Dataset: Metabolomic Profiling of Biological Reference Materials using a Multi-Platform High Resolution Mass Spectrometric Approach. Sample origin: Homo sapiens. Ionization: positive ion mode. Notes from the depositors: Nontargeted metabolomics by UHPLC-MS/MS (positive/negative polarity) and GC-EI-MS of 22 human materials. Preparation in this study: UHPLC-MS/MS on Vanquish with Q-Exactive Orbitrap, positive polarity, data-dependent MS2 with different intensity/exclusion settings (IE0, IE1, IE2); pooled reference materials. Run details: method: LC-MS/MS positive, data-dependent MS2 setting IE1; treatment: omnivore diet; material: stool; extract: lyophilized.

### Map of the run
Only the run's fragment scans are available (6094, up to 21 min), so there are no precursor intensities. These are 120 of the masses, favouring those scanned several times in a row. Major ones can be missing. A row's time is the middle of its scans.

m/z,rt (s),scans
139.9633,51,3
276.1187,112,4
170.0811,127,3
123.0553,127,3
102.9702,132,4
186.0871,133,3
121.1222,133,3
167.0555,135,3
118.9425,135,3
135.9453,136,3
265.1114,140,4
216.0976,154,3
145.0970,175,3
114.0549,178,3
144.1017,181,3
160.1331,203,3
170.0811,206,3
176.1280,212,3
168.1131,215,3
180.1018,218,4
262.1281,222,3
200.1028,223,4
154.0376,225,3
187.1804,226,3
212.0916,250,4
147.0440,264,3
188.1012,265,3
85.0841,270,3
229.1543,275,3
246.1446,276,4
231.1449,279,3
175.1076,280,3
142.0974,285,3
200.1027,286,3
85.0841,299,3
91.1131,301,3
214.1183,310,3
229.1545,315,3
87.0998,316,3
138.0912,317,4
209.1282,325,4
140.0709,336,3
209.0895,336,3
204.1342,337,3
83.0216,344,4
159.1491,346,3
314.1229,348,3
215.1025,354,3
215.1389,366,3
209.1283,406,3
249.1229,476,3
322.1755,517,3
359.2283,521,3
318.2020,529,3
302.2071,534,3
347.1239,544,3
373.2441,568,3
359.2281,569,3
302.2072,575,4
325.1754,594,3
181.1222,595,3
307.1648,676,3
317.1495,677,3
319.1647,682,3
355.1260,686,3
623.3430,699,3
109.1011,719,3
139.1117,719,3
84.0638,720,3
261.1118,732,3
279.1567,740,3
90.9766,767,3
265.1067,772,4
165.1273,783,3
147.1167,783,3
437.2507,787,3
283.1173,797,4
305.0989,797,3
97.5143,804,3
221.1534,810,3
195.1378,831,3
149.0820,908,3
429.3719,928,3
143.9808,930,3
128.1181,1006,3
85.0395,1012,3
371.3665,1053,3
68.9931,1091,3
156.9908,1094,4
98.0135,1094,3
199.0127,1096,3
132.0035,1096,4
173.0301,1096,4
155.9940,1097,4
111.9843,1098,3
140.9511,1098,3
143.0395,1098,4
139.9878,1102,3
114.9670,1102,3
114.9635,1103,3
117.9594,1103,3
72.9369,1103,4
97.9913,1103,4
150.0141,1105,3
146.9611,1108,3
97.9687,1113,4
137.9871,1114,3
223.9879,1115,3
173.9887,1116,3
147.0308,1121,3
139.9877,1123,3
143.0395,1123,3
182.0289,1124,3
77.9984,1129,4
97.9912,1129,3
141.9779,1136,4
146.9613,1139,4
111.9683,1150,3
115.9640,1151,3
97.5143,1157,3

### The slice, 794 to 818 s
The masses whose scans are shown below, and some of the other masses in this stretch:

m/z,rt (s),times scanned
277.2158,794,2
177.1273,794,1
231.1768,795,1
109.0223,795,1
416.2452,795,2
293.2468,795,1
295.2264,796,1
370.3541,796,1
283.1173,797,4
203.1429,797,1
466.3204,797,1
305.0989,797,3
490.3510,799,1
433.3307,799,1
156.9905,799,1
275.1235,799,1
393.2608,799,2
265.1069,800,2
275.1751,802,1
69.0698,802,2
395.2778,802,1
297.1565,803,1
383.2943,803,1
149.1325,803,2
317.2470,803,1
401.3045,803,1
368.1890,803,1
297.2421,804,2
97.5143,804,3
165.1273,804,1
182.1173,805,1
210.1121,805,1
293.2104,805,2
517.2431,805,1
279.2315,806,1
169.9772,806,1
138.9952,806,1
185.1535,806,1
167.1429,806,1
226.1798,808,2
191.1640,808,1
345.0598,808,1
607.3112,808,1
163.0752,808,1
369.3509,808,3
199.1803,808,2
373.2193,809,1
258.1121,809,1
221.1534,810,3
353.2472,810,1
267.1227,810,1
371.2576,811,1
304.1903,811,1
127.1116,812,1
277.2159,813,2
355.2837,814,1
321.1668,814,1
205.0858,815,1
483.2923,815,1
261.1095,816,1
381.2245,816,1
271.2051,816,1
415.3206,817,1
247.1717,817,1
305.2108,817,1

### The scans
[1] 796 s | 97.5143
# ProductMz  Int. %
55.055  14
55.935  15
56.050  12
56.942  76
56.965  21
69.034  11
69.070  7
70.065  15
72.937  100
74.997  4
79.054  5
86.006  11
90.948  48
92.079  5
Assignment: No confident formula. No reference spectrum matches.

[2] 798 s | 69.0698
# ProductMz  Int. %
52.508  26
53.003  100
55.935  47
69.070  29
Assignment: Best ion formula, uncertain: C5H9+.

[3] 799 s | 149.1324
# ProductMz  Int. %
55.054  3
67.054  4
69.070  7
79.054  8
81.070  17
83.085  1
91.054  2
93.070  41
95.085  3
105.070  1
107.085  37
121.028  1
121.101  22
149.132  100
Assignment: The ion is C11H17+.

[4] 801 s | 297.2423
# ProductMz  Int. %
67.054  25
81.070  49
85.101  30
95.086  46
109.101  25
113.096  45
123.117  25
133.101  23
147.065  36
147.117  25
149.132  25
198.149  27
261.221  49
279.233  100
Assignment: Precursor loses 2 H2O to 261.221. The ion is C18H33O3+.

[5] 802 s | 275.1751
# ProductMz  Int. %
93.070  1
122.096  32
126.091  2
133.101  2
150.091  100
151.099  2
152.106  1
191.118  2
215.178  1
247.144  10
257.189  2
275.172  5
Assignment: The ion is C16H23N2O2+.

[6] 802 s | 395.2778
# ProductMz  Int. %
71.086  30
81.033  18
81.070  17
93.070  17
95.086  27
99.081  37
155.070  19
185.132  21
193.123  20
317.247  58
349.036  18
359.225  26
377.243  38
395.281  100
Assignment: By mass alone: 155.070 C8H11O3+, 99.081 C6H11O+, 95.086 C7H11+, 81.033 C5H5O+, 71.086 C5H11+. No confident formula. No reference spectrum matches.

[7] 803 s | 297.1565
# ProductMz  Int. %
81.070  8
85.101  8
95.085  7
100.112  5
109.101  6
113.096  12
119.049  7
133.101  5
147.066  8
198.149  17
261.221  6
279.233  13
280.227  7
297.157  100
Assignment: The ion is C16H22N2NaO2+. This ion alone may not settle the call.

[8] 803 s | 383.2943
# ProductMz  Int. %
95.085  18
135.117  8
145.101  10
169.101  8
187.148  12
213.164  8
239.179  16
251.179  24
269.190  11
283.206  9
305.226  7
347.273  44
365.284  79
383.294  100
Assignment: The ion is C26H39O2+.

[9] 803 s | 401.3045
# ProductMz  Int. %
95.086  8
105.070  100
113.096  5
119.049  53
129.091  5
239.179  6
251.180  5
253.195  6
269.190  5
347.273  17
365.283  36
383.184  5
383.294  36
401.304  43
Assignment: The ion is C26H41O3+.

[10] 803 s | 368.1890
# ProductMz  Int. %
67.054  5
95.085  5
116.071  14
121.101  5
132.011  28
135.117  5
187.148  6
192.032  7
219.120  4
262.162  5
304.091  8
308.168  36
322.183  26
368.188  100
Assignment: Likely formula C19H29NO4S ([M+H]+, ion C19H30NO4S+).

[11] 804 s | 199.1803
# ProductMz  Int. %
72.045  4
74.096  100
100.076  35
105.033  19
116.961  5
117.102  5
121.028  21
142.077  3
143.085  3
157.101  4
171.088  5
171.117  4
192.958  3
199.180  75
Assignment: Likely formula C11H22N2O ([M+H]+, ion C11H23N2O+).
Candidates for C11H22N2O [M+H]+, with the chance of each: 3-cyclohexyl-1,1-diethylurea, CCN(CC)C(=O)NC1CCCCC1 20%; other 80%

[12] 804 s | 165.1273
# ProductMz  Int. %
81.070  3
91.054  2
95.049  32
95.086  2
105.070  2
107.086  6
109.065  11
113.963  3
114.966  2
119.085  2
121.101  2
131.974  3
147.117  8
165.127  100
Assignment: The ion is C11H17O+.

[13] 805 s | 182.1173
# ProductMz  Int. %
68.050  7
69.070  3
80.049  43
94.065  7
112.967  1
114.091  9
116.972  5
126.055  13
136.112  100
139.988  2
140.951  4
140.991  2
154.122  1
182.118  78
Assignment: The ion is C10H16NO2+. Possibly formed in the source.

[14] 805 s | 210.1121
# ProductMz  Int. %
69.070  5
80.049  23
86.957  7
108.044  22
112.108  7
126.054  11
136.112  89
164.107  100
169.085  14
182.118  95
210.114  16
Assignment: Likely formula C11H15NO3 ([M+H]+, ion C11H16NO3+). Class: Carboxylic acids and derivatives.
Candidates for C11H15NO3 [M+H]+, with the chance of each: 2-(2-formylpyrrol-1-yl)-4-methylpentanoic acid, CC(C)CC(C(=O)O)n1cccc1C=O 24%; 2-(2-formylpyrrol-1-yl)-3-methylpentanoic acid, CCC(C)C(C(=O)O)n1cccc1C=O 15%; 6-(5-formyl-1H-pyrrol-2-yl)hexanoic acid, O=Cc1ccc(CCCCCC(=O)O)[nH]1 5%; other 56%

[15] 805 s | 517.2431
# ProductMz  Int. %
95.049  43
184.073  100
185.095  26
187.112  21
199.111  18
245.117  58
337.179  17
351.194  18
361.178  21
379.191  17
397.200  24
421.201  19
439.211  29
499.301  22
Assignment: Precursor loses C6H12O6 to 337.179. By mass alone: 95.049 C6H7O+. No confident formula. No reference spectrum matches.

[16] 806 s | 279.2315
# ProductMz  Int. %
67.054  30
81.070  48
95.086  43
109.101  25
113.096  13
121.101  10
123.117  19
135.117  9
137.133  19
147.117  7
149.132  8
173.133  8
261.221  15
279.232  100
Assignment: The ion is C18H31O2+.

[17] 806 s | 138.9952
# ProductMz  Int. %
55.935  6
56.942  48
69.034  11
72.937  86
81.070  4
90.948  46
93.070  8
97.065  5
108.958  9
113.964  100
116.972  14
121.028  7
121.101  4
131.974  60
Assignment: Reads as inorganic or metal-containing ion.

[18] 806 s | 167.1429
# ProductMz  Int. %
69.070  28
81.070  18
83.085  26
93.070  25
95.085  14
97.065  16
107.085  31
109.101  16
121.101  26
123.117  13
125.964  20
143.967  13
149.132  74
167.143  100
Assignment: The ion is C11H19O+.

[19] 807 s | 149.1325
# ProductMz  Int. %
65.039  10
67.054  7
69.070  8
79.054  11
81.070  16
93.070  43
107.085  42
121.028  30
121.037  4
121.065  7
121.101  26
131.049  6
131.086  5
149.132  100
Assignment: The ion is C11H17+.

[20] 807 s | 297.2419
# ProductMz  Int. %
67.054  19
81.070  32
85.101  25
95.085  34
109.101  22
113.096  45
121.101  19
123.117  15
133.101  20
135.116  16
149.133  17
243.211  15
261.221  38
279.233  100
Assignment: The ion is C18H33O3+. Class: Fatty Acyls.

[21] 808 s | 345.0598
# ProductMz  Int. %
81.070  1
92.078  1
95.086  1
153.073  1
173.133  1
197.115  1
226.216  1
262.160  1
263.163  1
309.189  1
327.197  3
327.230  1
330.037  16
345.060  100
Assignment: By mass alone: 95.086 C7H11+, 81.070 C6H9+. Formula candidates: C17H13O8+ 0.63. If right, neutral C17H12O8, [M+H]+. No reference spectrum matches.

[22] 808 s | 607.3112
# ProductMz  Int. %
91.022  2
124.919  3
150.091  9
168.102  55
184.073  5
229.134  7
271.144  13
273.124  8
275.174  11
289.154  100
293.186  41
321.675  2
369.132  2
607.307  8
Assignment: Best ion formula, uncertain: C33H43N4O7+.

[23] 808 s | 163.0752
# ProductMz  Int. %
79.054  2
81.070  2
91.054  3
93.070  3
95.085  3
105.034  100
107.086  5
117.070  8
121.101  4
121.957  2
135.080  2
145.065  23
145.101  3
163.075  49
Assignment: The ion is C10H11O2+.

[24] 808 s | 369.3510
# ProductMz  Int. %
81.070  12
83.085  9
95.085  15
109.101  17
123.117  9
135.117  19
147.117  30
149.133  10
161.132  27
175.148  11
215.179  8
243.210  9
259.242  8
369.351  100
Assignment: The ion is C27H45+.

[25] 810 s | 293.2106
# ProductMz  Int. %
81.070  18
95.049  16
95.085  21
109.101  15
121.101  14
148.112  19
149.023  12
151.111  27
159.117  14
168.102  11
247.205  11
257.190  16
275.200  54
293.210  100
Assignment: The ion is C18H29O3+.

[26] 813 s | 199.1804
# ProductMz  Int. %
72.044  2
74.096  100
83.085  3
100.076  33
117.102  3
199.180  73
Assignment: Likely formula C11H22N2O ([M+H]+, ion C11H23N2O+). Class: Organic carbonic acids and derivatives.
Candidates for C11H22N2O [M+H]+, with the chance of each: 3-cyclohexyl-1,1-diethylurea, CCN(CC)C(=O)NC1CCCCC1 20%; other 80%

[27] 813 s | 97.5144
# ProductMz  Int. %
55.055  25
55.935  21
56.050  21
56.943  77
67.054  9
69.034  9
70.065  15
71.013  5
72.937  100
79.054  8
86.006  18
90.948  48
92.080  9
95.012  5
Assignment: No confident formula. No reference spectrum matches.

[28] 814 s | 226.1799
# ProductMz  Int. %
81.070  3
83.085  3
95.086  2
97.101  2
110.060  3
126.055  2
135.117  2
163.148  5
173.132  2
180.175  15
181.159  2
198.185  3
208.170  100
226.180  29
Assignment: Likely formula C13H23NO2 ([M+H]+, ion C13H24NO2+).

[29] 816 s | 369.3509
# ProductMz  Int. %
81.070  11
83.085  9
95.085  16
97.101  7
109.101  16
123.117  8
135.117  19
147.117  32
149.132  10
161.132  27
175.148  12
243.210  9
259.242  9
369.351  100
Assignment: The ion is C27H45+.

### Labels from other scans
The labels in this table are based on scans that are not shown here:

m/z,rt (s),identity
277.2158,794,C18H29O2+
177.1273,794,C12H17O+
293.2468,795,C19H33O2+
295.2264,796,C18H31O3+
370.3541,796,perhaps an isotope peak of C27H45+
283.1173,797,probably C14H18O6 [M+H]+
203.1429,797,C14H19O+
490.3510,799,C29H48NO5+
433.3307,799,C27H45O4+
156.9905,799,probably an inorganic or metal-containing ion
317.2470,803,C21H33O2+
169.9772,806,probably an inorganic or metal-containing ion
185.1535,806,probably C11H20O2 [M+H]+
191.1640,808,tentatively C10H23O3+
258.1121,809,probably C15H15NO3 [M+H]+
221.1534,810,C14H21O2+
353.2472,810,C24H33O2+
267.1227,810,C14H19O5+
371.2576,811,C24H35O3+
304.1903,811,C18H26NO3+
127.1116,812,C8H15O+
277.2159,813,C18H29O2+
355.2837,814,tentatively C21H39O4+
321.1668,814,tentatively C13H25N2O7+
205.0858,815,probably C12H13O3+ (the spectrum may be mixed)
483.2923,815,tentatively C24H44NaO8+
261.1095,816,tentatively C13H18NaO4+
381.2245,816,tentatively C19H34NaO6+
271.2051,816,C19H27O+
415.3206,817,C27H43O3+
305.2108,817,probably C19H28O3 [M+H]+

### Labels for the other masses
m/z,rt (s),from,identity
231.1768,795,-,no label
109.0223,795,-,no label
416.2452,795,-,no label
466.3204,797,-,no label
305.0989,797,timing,probably [M+Na]+ of the molecule that gives 283.1173 (C14H18O6)
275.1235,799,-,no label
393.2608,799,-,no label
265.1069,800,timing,probably [M+H-H2O]+ of the molecule that gives 283.1173 (C14H18O6)
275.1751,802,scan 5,C16H23N2O2+
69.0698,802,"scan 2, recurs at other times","tentatively C5H9+ (perhaps background, or a peak's tail)"
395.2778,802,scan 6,no label
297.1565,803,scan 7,probably C16H22N2NaO2+
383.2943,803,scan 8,C26H39O2+
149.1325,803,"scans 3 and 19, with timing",probably [M+H-2H2O]+ of the molecule that gives 185.1535 (C11H20O2)
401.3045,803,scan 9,C26H41O3+
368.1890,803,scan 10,probably C19H29NO4S [M+H]+
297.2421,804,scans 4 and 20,C18H33O3+
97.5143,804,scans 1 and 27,no label
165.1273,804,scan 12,C11H17O+
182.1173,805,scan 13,C10H16NO2+
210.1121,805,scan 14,probably C11H15NO3 [M+H]+
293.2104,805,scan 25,C18H29O3+
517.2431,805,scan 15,no label
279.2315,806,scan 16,C18H31O2+
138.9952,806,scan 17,probably an inorganic or metal-containing ion
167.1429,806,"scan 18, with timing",probably [M+H-H2O]+ of the molecule that gives 185.1535 (C11H20O2)
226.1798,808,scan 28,probably C13H23NO2 [M+H]+
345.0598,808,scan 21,no label
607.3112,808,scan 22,tentatively C33H43N4O7+
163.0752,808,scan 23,C10H11O2+
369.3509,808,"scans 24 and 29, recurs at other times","C27H45+ (perhaps background, or a peak's tail)"
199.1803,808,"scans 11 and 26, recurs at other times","probably C11H22N2O [M+H]+ (perhaps background, or a peak's tail)"
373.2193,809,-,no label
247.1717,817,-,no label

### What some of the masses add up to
- At 797 s, 3 masses probably come from one molecule, C14H18O6: 283.1173 [M+H]+, 305.0989 [M+Na]+ and 265.1069 [M+H-H2O]+.
- At 806 s, 3 masses probably come from one molecule, C11H20O2: 185.1535 [M+H]+, 167.1429 [M+H-H2O]+ and 149.1325 [M+H-2H2O]+.